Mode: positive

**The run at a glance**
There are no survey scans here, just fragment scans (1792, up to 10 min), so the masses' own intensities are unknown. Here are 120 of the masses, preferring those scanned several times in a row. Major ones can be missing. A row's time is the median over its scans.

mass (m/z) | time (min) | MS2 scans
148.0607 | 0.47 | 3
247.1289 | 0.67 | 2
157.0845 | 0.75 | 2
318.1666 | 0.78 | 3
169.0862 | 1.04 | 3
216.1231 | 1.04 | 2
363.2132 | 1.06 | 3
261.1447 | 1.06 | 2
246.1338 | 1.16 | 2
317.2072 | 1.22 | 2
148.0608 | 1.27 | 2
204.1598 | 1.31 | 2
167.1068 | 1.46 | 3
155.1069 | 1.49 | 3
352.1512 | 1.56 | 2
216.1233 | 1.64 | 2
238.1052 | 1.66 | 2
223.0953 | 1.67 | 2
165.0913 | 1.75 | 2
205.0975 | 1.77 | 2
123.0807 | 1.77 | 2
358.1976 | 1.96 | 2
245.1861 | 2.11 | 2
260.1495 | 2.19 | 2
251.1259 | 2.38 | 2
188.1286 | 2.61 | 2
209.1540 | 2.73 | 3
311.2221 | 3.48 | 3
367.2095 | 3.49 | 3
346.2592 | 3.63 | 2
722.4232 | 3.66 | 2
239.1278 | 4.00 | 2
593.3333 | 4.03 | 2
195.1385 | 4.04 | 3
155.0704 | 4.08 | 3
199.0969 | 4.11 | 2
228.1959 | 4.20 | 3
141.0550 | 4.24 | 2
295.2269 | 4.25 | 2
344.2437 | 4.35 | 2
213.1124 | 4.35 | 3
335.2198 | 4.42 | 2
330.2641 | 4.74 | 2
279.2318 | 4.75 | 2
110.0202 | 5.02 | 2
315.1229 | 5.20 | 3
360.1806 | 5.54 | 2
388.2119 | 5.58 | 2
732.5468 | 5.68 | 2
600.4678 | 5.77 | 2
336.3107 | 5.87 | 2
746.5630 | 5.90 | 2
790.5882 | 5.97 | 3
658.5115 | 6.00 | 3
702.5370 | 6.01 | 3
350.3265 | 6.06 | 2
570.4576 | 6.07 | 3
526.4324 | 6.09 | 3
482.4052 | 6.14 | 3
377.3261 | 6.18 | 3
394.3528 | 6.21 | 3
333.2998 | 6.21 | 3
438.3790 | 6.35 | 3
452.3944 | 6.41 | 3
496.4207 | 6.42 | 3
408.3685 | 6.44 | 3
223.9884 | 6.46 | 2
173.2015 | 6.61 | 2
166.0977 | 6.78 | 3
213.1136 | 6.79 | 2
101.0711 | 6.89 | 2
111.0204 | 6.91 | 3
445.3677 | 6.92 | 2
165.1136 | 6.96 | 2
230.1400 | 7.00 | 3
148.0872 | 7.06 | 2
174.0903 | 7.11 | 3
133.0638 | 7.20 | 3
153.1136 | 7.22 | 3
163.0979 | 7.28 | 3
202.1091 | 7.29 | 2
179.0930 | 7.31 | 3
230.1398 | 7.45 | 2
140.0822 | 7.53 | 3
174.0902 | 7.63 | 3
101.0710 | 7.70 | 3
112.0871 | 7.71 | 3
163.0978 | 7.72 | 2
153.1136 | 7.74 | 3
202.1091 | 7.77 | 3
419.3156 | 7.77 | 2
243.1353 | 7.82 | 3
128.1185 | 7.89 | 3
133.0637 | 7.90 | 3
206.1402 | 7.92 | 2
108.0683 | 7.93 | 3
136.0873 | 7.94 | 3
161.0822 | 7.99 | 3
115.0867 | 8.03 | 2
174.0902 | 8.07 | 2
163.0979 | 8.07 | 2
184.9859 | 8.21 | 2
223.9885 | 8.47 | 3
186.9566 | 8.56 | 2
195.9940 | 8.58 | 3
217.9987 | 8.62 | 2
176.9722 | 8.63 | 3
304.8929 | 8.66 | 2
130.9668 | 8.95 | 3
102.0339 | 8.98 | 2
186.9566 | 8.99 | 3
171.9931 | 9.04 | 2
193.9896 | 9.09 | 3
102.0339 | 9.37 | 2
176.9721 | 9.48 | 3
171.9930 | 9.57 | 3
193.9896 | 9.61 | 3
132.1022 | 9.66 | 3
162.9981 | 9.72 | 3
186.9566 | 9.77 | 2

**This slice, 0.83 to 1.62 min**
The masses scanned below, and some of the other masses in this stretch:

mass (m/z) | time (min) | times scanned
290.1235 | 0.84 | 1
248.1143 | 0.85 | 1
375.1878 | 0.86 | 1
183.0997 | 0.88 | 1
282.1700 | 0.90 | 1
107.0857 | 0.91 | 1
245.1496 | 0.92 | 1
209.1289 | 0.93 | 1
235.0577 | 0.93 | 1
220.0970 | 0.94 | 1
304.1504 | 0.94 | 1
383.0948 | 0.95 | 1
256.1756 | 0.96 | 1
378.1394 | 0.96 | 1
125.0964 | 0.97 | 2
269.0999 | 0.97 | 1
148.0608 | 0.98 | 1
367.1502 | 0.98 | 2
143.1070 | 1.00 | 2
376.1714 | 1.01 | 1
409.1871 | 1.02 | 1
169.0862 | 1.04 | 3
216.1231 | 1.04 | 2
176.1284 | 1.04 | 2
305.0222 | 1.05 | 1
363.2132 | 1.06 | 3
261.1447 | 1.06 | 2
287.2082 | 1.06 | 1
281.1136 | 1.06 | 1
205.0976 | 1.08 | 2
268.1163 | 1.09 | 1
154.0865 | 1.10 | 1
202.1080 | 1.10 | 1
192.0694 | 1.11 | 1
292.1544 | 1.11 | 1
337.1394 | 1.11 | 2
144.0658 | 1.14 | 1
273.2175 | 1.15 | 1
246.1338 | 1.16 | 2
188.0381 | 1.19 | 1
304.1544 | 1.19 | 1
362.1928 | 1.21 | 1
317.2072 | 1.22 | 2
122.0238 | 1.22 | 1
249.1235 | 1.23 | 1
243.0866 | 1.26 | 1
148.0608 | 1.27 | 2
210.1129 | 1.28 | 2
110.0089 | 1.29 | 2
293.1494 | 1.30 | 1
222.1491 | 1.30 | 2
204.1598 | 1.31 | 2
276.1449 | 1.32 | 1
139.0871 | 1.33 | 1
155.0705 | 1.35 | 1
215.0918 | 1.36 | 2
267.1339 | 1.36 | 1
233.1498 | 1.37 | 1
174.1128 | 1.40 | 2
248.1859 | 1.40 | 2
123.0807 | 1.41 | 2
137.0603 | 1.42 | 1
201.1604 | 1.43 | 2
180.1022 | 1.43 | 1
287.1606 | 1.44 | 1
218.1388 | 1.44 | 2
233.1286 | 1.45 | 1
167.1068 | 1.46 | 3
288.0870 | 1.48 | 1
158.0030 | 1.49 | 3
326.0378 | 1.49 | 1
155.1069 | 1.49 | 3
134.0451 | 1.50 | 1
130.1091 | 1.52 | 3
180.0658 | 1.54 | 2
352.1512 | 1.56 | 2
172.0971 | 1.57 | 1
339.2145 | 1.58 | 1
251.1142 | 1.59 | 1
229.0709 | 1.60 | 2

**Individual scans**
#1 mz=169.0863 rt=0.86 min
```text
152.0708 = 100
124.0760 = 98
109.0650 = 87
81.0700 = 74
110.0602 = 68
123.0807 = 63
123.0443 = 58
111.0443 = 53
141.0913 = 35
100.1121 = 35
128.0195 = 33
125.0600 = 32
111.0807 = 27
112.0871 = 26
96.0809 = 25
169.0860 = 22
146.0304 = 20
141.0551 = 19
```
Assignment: Mass differences fit CO to 141.0913, CH2O2 to 123.0807, C2H6O to 123.0443, C2H4O2 to 109.0650. By mass alone: 141.0913 C8H13O2+, 141.0551 C7H9O3+, 125.0600 C7H9O2+, 124.0760 C7H10NO+, 123.0807 C8H11O+, 123.0443 C7H7O2+, 112.0871 C5H10N3+, 111.0807 C7H11O+, 111.0443 C6H7O2+, 110.0602 C6H8NO+, 109.0650 C7H9O+, 96.0809 C6H10N+, 81.0700 C6H9+.

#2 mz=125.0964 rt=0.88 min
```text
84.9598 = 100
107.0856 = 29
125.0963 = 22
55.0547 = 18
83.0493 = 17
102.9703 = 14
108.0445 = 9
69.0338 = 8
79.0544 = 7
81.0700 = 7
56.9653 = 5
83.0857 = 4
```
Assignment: Ion C8H13O+, likely [M+H]+ of C8H12O; structure open. Much of the strong signal is not assigned to this ion.

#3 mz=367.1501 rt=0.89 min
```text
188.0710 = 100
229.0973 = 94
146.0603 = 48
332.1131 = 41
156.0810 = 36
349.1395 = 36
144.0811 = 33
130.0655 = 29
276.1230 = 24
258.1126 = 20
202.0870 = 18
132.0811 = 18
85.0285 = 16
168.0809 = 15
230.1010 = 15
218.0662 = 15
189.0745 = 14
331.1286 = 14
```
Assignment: Formula C17H22N2O7, ion [M+H]+. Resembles 1-beta-D-Glucopyranosyl-L-tryptophan (NC(Cc1cn(C2OC(CO)C(O)C(O)C2O)c2ccccc12)C(=O)O) but not peak for peak; possibly an isomer.
Fragment ions:
- 85.0285: C4H5O2+
- 130.0655: C9H8N+
- 132.0811: C9H10N+
- 144.0811: C10H10N+
- 146.0603: C9H8NO+
- 156.0810: C11H10N+
- 168.0809: C12H10N+
- 188.0710: C11H10NO2+
- 202.0870: C12H12NO2+
- 218.0662: C8H12NO6+
- 229.0973: C13H13N2O2+
- 258.1126: C15H16NO3+
- 276.1230: C15H18NO4+ (C2H5NO3 lost)
- 332.1131: C17H18NO6+ (H2O + NH3 lost)

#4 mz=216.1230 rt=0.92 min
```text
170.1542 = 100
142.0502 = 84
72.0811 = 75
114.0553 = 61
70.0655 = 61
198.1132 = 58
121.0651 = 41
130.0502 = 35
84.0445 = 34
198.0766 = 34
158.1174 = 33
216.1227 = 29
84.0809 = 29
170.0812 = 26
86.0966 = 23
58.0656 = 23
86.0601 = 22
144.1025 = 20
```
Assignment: Ion C10H18NO4+, likely [M+H]+ of C10H17NO4; structure open.
Fragment ions:
- 58.0656: C3H8N+
- 70.0655: C4H8N+
- 72.0811: C4H10N+
- 84.0445: C4H6NO+
- 84.0809: C5H10N+
- 86.0601: C4H8NO+
- 86.0966: C5H12N+
- 114.0553: C5H8NO2+
- 121.0651: C8H9O+
- 130.0502: C5H8NO3+ (C5H10O lost)
- 142.0502: C6H8NO3+ (C4H10O lost)
- 144.1025: C7H14NO2+ (C3H4O2 lost)
- 158.1174: C8H16NO2+ (C2H2O2 lost)
- 170.0812: C8H12NO3+ (C2H6O lost)
- 198.1132: C10H16NO3+ (H2O lost)
- 216.1227: precursor

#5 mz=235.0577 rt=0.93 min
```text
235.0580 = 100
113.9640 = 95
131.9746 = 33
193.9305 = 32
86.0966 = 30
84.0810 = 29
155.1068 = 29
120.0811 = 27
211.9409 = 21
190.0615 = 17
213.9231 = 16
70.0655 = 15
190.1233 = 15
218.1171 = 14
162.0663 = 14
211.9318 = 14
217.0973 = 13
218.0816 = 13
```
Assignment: Likely inorganic or metal-containing ion. This scan alone may not settle the call.

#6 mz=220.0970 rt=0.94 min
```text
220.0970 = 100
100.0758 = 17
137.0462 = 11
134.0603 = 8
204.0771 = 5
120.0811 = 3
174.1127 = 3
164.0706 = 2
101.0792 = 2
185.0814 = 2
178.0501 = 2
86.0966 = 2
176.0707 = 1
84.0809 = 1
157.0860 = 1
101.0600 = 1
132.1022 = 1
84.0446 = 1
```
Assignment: Ion formula probably C12H14NO3+.
Fragment ions:
- 84.0446: C4H6NO+
- 84.0809: C5H10N+
- 100.0758: C5H10NO+
- 101.0600: C5H9O2+
- 120.0811: C8H10N+
- 134.0603: C8H8NO+ (C4H6O2 lost)
- 164.0706: C9H10NO2+ (C3H4O lost)
- 176.0707: C10H10NO2+ (C2H4O lost)
- 178.0501: C9H8NO3+ (C3H6 lost)
- 220.0970: precursor

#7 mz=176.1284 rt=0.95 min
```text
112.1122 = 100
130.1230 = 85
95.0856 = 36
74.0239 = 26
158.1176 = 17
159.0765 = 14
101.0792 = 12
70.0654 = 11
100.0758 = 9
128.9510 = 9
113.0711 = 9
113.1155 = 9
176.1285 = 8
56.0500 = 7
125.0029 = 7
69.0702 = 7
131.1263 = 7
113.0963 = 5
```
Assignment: Level 3: related to the [M+H]+ ion of 2-amino-3-hydroxynonanoic acid, CCCCCCC(O)C(N)C(=O)O, with -CH2 (-14.0157 Da). Ion C8H18NO3+, neutral C8H17NO3. The scaffold is a hypothesis.
Fragment ions:
- 56.0500: C3H6N+
- 69.0702: C5H9+
- 70.0654: C4H8N+
- 74.0239: C2H4NO2+
- 95.0856: C7H11+
- 112.1122: C7H14N+ (CH2O2 + H2O lost)
- 113.0963: C7H13O+ (CH5NO2 lost)
- 130.1230: C7H16NO+ (CH2O2 lost)
- 158.1176: C8H16NO2+ (H2O lost)
- 176.1285: precursor

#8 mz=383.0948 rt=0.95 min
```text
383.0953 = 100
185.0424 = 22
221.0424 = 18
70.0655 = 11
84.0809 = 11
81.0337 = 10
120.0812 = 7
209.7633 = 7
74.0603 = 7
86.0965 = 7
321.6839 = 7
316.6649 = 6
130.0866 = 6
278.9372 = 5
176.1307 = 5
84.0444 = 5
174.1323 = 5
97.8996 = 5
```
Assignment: Mass differences fit C6H10O5 to 221.0424. By mass alone: 130.0866 C6H12NO2+, 120.0812 C8H10N+, 86.0965 C5H12N+, 84.0809 C5H10N+, 84.0444 C4H6NO+, 81.0337 C5H5O+, 74.0603 C3H8NO+, 70.0655 C4H8N+.

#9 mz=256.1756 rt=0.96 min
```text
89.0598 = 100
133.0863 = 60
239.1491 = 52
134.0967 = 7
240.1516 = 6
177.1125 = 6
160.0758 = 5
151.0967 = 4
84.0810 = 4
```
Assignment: Likely pentaethylene glycol, OCCOCCOCCOCCOCCO (C10H22O6, [M+NH4]+). Class: Organooxygen compounds.
Chance of each structure for C10H22O6 [M+NH4]+:
- pentaethylene glycol, OCCOCCOCCOCCOCCO 89%
- something else 11%
Fragment ions:
- 89.0598: C4H9O2+
- 133.0863: C6H13O3+
- 151.0967: C6H15O4+
- 177.1125: C8H17O4+
- 239.1491: C10H23O6+ (NH3 lost)

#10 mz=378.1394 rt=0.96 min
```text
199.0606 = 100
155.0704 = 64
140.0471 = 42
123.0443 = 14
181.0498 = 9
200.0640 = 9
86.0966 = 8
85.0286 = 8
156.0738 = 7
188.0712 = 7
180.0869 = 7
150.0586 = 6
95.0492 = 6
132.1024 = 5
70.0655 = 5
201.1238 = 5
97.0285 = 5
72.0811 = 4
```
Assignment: [M+NH4]+ of C15H20O10: Glucosyringic acid, COc1cc(C(=O)O)cc(OC)c1OC1OC(CO)C(O)C(O)C1O, or an isomer much like it.
Chance of each structure for C15H20O10 [M+NH4]+:
- Glucosyringic acid, COc1cc(C(=O)O)cc(OC)c1OC1OC(CO)C(O)C(O)C1O 39%
- Benzoic acid + 1O, 2MeO, O-Hex, COc1cc(C(=O)OC2OC(CO)C(O)C(O)C2O)cc(OC)c1O 12%
- something else 49%
Fragment ions:
- 85.0286: C4H5O2+
- 95.0492: C6H7O+
- 97.0285: C5H5O2+
- 123.0443: C7H7O2+
- 140.0471: C7H8O3+•
- 155.0704: C8H11O3+
- 180.0869: C6H14NO5+
- 181.0498: C9H9O4+
- 188.0712: C11H10NO2+
- 199.0606: C9H11O5+

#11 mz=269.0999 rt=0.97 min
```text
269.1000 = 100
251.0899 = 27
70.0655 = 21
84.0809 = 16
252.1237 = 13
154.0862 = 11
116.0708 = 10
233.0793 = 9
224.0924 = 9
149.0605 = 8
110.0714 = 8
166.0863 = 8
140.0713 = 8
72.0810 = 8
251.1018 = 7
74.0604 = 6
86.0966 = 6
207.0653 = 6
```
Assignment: Mass differences fit H2O to 251.0899, 2 H2O to 233.0793. By mass alone: 140.0713 C7H10NO2+, 116.0708 C5H10NO2+, 110.0714 C5H8N3+, 86.0966 C5H12N+, 84.0809 C5H10N+, 74.0604 C3H8NO+, 72.0810 C4H10N+, 70.0655 C4H8N+.

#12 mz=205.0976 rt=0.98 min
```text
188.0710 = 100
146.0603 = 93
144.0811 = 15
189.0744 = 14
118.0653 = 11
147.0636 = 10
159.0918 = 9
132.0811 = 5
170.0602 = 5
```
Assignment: Level 2: Tryptophan | C11H12N2O2 | [M+H]+ | NC(Cc1c[nH]c2ccccc12)C(=O)O Alternative with the same formula: O=C(O)CNCc1c[nH]c2ccccc12. (Organoheterocyclic compounds / Indoles and derivatives).
Fragment ions:
- 118.0653: C8H8N+ (C3H5NO2 lost)
- 132.0811: C9H10N+ (C2H3NO2 lost)
- 144.0811: C10H10N+ (CH3NO2 lost)
- 146.0603: C9H8NO+ (C2H5NO lost)
- 159.0918: C10H11N2+ (CH2O2 lost)
- 170.0602: C11H8NO+ (H2O + NH3 lost)
- 188.0710: C11H10NO2+ (NH3 lost)

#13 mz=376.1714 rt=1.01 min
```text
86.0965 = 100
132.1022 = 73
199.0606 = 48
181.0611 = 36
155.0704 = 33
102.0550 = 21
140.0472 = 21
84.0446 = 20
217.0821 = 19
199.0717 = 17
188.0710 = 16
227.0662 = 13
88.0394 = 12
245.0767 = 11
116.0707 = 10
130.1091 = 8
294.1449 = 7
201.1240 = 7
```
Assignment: Ion C15H26N3O8+, likely [M+H]+ of C15H25N3O8; structure open.
Fragment ions:
- 84.0446: C4H6NO+
- 86.0965: C5H12N+
- 88.0394: C3H6NO2+
- 102.0550: C4H8NO2+
- 116.0707: C5H10NO2+
- 132.1022: C6H14NO2+
- 140.0472: C7H8O3+•
- 155.0704: C8H11O3+
- 181.0611: C8H9N2O3+
- 188.0710: C11H10NO2+
- 199.0606: C9H11O5+
- 199.0717: C8H11N2O4+
- 201.1240: C9H17N2O3+
- 217.0821: C8H13N2O5+
- 227.0662: C9H11N2O5+
- 245.0767: C9H13N2O6+
- 294.1449: C14H20N3O4+

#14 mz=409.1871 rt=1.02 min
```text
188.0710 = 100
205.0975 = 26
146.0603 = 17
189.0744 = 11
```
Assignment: Comes out with scan 12, and together they fit one molecule, C11H12N2O2, as [M+H]+ there and [2M+H]+ here. The ion is then C22H25N4O4+.
Fragment ions:
- 146.0603: C9H8NO+
- 188.0710: C11H10NO2+
- 205.0975: C11H13N2O2+

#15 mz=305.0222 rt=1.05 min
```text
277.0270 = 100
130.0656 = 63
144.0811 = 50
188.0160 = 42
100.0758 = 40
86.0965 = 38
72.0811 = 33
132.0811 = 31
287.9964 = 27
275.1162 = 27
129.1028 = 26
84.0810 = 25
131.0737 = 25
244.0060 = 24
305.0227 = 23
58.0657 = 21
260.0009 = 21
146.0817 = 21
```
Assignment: Mass differences fit NH3 to 287.9964, CO to 277.0270, CH3NO to 260.0009. By mass alone: 130.0656 C9H8N+, 100.0758 C5H10NO+, 86.0965 C5H12N+, 84.0810 C5H10N+, 72.0811 C4H10N+, 58.0657 C3H8N+. Formula candidates: C8H16Cl2N2O4P+ 0.10.

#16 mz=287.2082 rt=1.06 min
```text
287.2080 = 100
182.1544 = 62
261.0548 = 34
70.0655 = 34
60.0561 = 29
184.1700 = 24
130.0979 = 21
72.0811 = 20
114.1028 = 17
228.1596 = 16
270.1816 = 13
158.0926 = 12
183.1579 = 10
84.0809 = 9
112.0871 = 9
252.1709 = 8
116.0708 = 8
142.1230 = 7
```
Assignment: Ion C13H27N4O3+, likely [M+H]+ of C13H26N4O3; structure open.
Fragment ions:
- 70.0655: C4H8N+
- 72.0811: C4H10N+
- 84.0809: C5H10N+
- 112.0871: C5H10N3+
- 114.1028: C5H12N3+
- 116.0708: C5H10NO2+
- 130.0979: C5H12N3O+
- 142.1230: C8H16NO+
- 158.0926: C6H12N3O2+
- 182.1544: C11H20NO+
- 184.1700: C11H22NO+
- 228.1596: C12H22NO3+ (CH5N3 lost)
- 252.1709: C13H22N3O2+ (H2O + NH3 lost)
- 270.1816: C13H24N3O3+ (NH3 lost)
- 287.2080: precursor

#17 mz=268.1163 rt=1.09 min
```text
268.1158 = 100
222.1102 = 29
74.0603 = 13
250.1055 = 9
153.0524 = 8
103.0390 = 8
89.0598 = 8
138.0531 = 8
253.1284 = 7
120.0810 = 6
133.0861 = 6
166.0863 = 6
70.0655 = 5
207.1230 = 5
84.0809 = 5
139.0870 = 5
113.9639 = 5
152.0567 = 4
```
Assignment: Ion C11H19NNaO5+, likely [M+Na]+ of C11H19NO5; structure open. Another ion of the same compound would help confirm this.
Fragment ions:
- 70.0655: C4H8N+
- 74.0603: C3H8NO+
- 84.0809: C5H10N+
- 89.0598: C4H9O2+
- 103.0390: C4H7O3+
- 120.0810: C8H10N+
- 133.0861: C6H13O3+
- 138.0531: C5H9NNaO2+
- 153.0524: C6H10NaO3+
- 166.0863: C9H12NO2+
- 222.1102: C10H17NNaO3+ (CH2O2 lost)
- 250.1055: C11H17NNaO4+ (H2O lost)
- 268.1158: precursor

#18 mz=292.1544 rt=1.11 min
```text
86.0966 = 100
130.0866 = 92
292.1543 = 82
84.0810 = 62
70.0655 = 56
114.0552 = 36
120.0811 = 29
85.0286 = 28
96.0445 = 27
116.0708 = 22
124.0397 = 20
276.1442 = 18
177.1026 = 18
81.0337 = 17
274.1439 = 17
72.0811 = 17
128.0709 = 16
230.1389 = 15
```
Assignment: Ion formula probably C16H22NO4+.
Fragment ions:
- 70.0655: C4H8N+
- 72.0811: C4H10N+
- 81.0337: C5H5O+
- 84.0810: C5H10N+
- 85.0286: C4H5O2+
- 86.0966: C5H12N+
- 96.0445: C5H6NO+
- 114.0552: C5H8NO2+
- 116.0708: C5H10NO2+
- 120.0811: C8H10N+
- 124.0397: C6H6NO2+
- 128.0709: C6H10NO2+
- 130.0866: C6H12NO2+
- 274.1439: C16H20NO3+ (H2O lost)
- 292.1543: precursor

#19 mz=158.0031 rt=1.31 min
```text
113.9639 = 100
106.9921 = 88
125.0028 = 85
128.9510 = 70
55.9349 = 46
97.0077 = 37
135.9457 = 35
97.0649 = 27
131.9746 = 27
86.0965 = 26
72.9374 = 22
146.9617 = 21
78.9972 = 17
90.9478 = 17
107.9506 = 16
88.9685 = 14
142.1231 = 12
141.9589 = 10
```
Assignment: Likely iron adduct ion: FeC5H10O2+.

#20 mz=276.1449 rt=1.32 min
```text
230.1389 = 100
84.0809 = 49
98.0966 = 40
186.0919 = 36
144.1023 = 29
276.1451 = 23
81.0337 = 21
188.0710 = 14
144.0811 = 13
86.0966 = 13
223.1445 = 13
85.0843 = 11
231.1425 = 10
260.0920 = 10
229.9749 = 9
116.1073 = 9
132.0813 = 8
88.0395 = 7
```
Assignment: Ion formula probably C12H22NO6+. Class: Carboxylic acids and derivatives.
Fragment ions:
- 81.0337: C5H5O+
- 84.0809: C5H10N+
- 86.0966: C5H12N+
- 88.0395: C3H6NO2+
- 98.0966: C6H12N+
- 116.1073: C6H14NO+
- 132.0813: C9H10N+
- 144.0811: C10H10N+
- 144.1023: C7H14NO2+
- 186.0919: C12H12NO+
- 188.0710: C11H10NO2+
- 230.1389: C11H20NO4+ (CH2O2 lost)
- 276.1451: precursor

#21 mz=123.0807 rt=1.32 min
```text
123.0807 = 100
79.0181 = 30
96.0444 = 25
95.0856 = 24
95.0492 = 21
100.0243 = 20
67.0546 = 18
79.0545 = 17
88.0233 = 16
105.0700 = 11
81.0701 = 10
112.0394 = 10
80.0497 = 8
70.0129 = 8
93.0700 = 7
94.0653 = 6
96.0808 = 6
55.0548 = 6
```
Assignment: Ion C8H11O+, likely [M+H]+ of C8H10O; structure open.
Chance of each structure for C8H10O [M+H]+:
- 1-Phenylethanol, CC(O)c1ccccc1 12%
- 2-Phenylethanol, OCCc1ccccc1 5%
- 2-Methylbenzyl alcohol, Cc1ccccc1CO 5%
- something else 78%
Fragment ions:
- 55.0548: C4H7+ (C4H4O lost)
- 67.0546: C5H7+ (C3H4O lost)
- 79.0181: C5H3O+ (C3H8 lost)
- 79.0545: C6H7+ (C2H4O lost)
- 81.0701: C6H9+ (C2H2O lost)
- 93.0700: C7H9+ (CH2O lost)
- 95.0492: C6H7O+ (C2H4 lost)
- 95.0856: C7H11+ (CO lost)
- 105.0700: C8H9+ (H2O lost)
- 123.0807: precursor

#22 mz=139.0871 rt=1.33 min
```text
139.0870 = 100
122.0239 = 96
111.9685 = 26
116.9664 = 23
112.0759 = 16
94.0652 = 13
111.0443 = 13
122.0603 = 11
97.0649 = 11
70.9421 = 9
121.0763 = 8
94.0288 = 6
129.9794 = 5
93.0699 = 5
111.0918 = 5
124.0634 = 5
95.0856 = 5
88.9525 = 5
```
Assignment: Ion formula probably C7H11N2O+. Much of the strong signal is not assigned to this ion.

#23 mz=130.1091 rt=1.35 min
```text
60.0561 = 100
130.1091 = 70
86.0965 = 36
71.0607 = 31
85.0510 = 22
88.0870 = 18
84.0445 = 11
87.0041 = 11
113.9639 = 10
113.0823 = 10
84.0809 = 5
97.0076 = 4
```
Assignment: Ion C4H12N5+, likely [M+H]+ of C4H11N5; structure open. Class: Organonitrogen compounds.
Fragment ions:
- 71.0607: C3H7N2+ (CH5N3 lost)
- 88.0870: C3H10N3+ (CH2N2 lost)
- 113.0823: C4H9N4+ (NH3 lost)
- 130.1091: precursor

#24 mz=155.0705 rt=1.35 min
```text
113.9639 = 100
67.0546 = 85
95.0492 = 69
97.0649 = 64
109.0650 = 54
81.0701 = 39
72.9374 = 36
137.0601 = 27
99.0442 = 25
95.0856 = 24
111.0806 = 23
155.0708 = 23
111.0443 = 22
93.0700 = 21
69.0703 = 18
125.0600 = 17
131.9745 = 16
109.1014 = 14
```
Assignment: Ion formula C8H11O3+; adduct and structure open.
Fragment ions:
- 67.0546: C5H7+ (C3H4O3 lost)
- 69.0703: C5H9+ (C3H2O3 lost)
- 81.0701: C6H9+ (C2H2O3 lost)
- 93.0700: C7H9+ (CH2O3 lost)
- 95.0492: C6H7O+ (C2H4O2 lost)
- 97.0649: C6H9O+ (C2H2O2 lost)
- 99.0442: C5H7O2+ (C3H4O lost)
- 109.0650: C7H9O+ (CH2O2 lost)
- 111.0443: C6H7O2+ (C2H4O lost)
- 111.0806: C7H11O+ (CO2 lost)
- 125.0600: C7H9O2+ (CH2O lost)
- 137.0601: C8H9O2+ (H2O lost)
- 155.0708: precursor

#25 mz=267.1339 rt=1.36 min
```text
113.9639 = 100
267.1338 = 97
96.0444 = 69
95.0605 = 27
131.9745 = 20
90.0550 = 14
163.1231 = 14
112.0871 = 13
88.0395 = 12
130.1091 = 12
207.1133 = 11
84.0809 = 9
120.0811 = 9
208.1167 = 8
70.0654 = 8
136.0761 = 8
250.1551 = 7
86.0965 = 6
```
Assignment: Ion C13H19N2O4+, likely [M+H]+ of C13H18N2O4; structure open. This scan alone may not settle the call.
Fragment ions:
- 70.0654: C4H8N+
- 84.0809: C5H10N+
- 86.0965: C5H12N+
- 88.0395: C3H6NO2+
- 90.0550: C3H8NO2+
- 95.0605: C5H7N2+
- 96.0444: C5H6NO+
- 120.0811: C8H10N+
- 136.0761: C8H10NO+
- 163.1231: C10H15N2+
- 207.1133: C11H15N2O2+ (C2H4O2 lost)
- 267.1338: precursor

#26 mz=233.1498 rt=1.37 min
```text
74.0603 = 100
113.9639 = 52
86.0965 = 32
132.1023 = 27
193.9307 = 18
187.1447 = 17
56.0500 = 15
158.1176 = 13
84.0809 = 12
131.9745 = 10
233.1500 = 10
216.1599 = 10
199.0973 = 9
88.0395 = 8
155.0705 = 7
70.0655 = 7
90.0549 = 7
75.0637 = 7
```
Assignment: Ion C10H21N2O4+, likely [M+H]+ of C10H20N2O4; structure open. Class: Carboxylic acids and derivatives.
Fragment ions:
- 56.0500: C3H6N+
- 70.0655: C4H8N+
- 74.0603: C3H8NO+
- 84.0809: C5H10N+
- 86.0965: C5H12N+
- 88.0395: C3H6NO2+
- 90.0549: C3H8NO2+
- 132.1023: C6H14NO2+
- 155.0705: C8H11O3+
- 158.1176: C8H16NO2+ (C2H5NO2 lost)
- 187.1447: C9H19N2O2+ (CH2O2 lost)
- 233.1500: precursor

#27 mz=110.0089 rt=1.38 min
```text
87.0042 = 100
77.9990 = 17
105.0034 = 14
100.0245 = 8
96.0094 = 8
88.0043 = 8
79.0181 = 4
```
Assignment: Likely magnesium adduct ion: MgC3H4NO2+.

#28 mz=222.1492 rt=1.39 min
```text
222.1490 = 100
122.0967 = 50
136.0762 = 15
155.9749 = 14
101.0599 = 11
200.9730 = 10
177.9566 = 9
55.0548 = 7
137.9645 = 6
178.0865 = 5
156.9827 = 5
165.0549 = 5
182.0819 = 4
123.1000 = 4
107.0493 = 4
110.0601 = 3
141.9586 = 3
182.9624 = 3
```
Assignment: Ion formula C13H20NO2+; adduct and structure open.
Fragment ions:
- 55.0548: C4H7+
- 101.0599: C5H9O2+
- 107.0493: C7H7O+
- 110.0601: C6H8NO+
- 122.0967: C8H12N+
- 136.0762: C8H10NO+ (C5H10O lost)
- 178.0865: C10H12NO2+ (C3H8 lost)
- 222.1490: precursor

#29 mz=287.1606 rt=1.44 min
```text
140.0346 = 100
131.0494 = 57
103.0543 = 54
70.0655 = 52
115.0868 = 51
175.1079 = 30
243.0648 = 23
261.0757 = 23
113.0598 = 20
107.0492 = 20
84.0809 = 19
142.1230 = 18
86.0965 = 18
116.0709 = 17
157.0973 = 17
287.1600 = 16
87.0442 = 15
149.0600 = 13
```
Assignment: Ion formula probably C13H23N2O5+.
Fragment ions:
- 70.0655: C4H8N+
- 84.0809: C5H10N+
- 86.0965: C5H12N+
- 87.0442: C4H7O2+
- 103.0543: C8H7+
- 107.0492: C7H7O+
- 113.0598: C6H9O2+
- 115.0868: C5H11N2O+
- 116.0709: C5H10NO2+
- 131.0494: C9H7O+
- 140.0346: C6H6NO3+
- 142.1230: C8H16NO+
- 149.0600: C9H9O2+
- 157.0973: C7H13N2O2+
- 175.1079: C7H15N2O3+
- 287.1600: precursor

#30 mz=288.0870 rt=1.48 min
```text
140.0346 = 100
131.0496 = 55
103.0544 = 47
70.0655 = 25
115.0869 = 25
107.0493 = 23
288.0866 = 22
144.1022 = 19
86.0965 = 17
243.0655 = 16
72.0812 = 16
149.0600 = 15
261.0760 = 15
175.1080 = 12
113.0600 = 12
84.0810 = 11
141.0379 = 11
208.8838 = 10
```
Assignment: Ion C15H14NO5+, likely [M+H]+ of C15H13NO5; structure open.
Chance of each structure for C15H13NO5 [M+H]+:
- O=C(OC(Cc1ccccc1)C(=O)O)c1cccnc1O (in silico) 17%
- O=C(O)c1ccc(=O)n(C(Cc2ccccc2)C(=O)O)c1 10%
- something else 73%
Fragment ions:
- 70.0655: C4H8N+
- 103.0544: C8H7+
- 107.0493: C7H7O+
- 113.0600: C6H9O2+
- 131.0496: C9H7O+
- 140.0346: C6H6NO3+
- 149.0600: C9H9O2+
- 243.0655: C14H11O4+ (CH3NO lost)
- 261.0760: C14H13O5+ (HCN lost)
- 288.0866: precursor

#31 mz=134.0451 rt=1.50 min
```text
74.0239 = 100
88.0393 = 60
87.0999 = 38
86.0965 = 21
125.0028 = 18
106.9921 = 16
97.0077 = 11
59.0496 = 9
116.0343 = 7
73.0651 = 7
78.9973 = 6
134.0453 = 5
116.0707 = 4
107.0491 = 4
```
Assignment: Tentatively Aspartic acid, NC(CC(=O)O)C(=O)O (C4H7NO4, [M+H]+). Class: Carboxylic acids and derivatives.
Chance of each structure for C4H7NO4 [M+H]+:
- Aspartic acid, NC(CC(=O)O)C(=O)O 60%
- something else 40%
Fragment ions:
- 59.0496: C3H7O+ (CHNO3 lost)
- 74.0239: C2H4NO2+ (C2H4O2 lost)
- 88.0393: C3H6NO2+ (CH2O2 lost)
- 116.0343: C4H6NO3+ (H2O lost)
- 134.0453: precursor

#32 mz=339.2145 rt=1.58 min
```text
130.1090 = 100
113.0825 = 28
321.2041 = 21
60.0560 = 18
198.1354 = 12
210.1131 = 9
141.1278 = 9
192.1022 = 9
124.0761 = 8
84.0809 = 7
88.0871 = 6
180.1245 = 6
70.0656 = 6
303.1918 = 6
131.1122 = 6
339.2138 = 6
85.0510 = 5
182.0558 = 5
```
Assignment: Mass differences fit H2O to 321.2041. Formula candidates: C15H27N6O3+ 0.57. If right, neutral C15H26N6O3, [M+H]+. Under C15H27N6O3+: assigned product ions: 321.2041 C15H25N6O2+, 210.1131 C11H16NO3+, 198.1354 C8H16N5O+, 192.1022 C11H14NO2+, 182.0558 C7H8N3O3+, 180.1245 C8H14N5+, 141.1278 C9H17O+, 124.0761 C7H10NO+, 113.0825 C4H9N4+, 88.0871 C3H10N3+, 84.0809 C5H10N+, 70.0656 C4H8N+.

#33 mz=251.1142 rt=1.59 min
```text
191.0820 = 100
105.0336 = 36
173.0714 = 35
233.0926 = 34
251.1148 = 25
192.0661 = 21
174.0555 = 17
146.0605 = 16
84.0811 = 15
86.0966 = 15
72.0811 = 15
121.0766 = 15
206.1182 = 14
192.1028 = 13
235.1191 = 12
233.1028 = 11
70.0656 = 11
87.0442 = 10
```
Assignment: Ion formula probably C11H15N4O3+.
Fragment ions:
- 70.0656: C4H8N+
- 72.0811: C4H10N+
- 84.0811: C5H10N+
- 86.0966: C5H12N+
- 87.0442: C4H7O2+
- 105.0336: C7H5O+
- 121.0766: C7H9N2+
- 146.0605: C9H8NO+
- 173.0714: C10H9N2O+ (CH6N2O2 lost)
- 174.0555: C10H8NO2+ (CH7N3O lost)
- 191.0820: C10H11N2O2+ (CH4N2O lost)
- 192.0661: C10H10NO3+ (CH5N3 lost)
- 233.1028: C11H13N4O2+ (H2O lost)
- 251.1148: precursor

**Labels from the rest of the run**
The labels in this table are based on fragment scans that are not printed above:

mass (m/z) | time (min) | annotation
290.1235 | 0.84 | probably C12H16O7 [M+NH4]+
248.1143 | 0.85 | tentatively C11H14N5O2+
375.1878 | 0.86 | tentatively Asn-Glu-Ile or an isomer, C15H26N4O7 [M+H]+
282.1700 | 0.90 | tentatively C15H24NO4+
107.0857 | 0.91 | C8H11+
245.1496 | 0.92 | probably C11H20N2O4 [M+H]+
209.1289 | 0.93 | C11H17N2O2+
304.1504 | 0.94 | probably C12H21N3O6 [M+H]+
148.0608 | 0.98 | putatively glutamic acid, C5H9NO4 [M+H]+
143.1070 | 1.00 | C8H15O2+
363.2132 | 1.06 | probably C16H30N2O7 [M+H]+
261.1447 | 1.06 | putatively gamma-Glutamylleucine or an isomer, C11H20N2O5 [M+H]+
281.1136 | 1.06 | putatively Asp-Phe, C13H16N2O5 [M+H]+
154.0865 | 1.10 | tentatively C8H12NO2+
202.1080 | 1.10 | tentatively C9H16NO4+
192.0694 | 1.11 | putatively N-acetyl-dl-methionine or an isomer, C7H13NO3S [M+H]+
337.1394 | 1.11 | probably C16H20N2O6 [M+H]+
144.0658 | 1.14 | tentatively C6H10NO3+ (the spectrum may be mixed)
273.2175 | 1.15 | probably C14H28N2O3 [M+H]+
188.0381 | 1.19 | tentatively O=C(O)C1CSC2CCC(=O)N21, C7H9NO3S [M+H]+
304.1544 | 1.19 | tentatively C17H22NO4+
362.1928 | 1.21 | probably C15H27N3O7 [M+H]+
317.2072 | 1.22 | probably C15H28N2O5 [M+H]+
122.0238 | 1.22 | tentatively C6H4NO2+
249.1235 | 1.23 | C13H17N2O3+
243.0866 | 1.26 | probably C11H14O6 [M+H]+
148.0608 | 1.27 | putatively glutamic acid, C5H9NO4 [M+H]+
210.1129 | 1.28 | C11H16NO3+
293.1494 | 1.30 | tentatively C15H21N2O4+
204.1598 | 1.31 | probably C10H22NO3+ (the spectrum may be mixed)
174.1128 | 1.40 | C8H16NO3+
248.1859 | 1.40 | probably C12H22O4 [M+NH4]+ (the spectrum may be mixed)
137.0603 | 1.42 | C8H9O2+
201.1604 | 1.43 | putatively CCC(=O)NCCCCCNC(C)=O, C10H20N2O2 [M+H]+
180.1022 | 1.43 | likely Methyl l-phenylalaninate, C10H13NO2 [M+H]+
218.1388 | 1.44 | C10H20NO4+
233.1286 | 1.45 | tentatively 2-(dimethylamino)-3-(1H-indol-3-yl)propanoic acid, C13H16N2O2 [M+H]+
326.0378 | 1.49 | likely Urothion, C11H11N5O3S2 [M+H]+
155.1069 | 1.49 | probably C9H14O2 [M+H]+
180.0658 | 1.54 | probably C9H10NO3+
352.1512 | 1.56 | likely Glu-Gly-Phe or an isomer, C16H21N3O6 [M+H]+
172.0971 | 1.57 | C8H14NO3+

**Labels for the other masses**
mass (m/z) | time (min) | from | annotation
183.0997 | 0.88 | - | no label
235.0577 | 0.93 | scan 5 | probably an inorganic or metal-containing ion
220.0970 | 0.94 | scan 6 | tentatively C12H14NO3+
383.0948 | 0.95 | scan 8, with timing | probably [M+Na]+ of the molecule that gives 378.1394 (Glucosyringic acid or an isomer)
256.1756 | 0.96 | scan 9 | likely pentaethylene glycol, C10H22O6 [M+NH4]+, usually a lab contaminant
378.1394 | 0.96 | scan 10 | Glucosyringic acid or an isomer, C15H20O10 [M+NH4]+
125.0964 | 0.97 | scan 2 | probably C8H12O [M+H]+ (the spectrum may be mixed)
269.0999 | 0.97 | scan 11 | no label
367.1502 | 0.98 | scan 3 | tentatively 1-beta-D-Glucopyranosyl-L-tryptophan or an isomer, C17H22N2O7 [M+H]+
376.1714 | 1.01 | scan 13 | probably C15H25N3O8 [M+H]+
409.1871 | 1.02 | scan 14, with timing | probably [2M+H]+ of the molecule that gives 205.0976 (putatively Tryptophan or an isomer)
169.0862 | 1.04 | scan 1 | no label
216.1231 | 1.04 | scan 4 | probably C10H17NO4 [M+H]+
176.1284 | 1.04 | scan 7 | probably C8H17NO3 [M+H]+
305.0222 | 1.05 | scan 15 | no label
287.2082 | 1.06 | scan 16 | probably C13H26N4O3 [M+H]+
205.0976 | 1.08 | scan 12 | putatively Tryptophan or an isomer, C11H12N2O2 [M+H]+
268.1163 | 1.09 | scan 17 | probably C11H19NO5 [M+Na]+
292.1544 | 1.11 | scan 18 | tentatively C16H22NO4+
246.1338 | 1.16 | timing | probably [M+H]+ of the molecule that gives 268.1163 (C11H19NO5)
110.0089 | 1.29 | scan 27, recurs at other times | probably a magnesium adduct ion (perhaps background, or a peak's tail)
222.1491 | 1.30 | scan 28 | C13H20NO2+
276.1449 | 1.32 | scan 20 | tentatively C12H22NO6+
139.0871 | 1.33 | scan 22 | tentatively C7H11N2O+ (the spectrum may be mixed)
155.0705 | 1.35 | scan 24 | C8H11O3+
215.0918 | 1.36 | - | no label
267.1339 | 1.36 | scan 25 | probably C13H18N2O4 [M+H]+
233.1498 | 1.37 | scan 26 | probably C10H20N2O4 [M+H]+
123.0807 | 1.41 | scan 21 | probably C8H10O [M+H]+
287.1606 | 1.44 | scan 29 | tentatively C13H23N2O5+
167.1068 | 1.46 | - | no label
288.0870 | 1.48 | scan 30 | probably C15H13NO5 [M+H]+
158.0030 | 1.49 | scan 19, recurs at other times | probably an iron adduct ion (perhaps background, or a peak's tail)
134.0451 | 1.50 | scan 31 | tentatively Aspartic acid, C4H7NO4 [M+H]+
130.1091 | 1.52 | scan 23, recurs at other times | probably C4H11N5 [M+H]+ (perhaps background, or a peak's tail)
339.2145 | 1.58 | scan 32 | no label
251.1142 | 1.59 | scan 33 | tentatively C11H15N4O3+
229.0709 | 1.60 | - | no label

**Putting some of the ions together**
- At 0.96 min, 2 masses probably come from one molecule, Glucosyringic acid or an isomer (C15H20O10): 378.1394 [M+NH4]+ and 383.0948 [M+Na]+.
- At 1.08 min, 2 masses probably come from one molecule, putatively Tryptophan or an isomer (C11H12N2O2): 205.0976 [M+H]+ and 409.1871 [2M+H]+.
- At 1.09 min, 2 masses probably come from one molecule, C11H19NO5: 268.1163 [M+Na]+ and 246.1338 [M+H]+.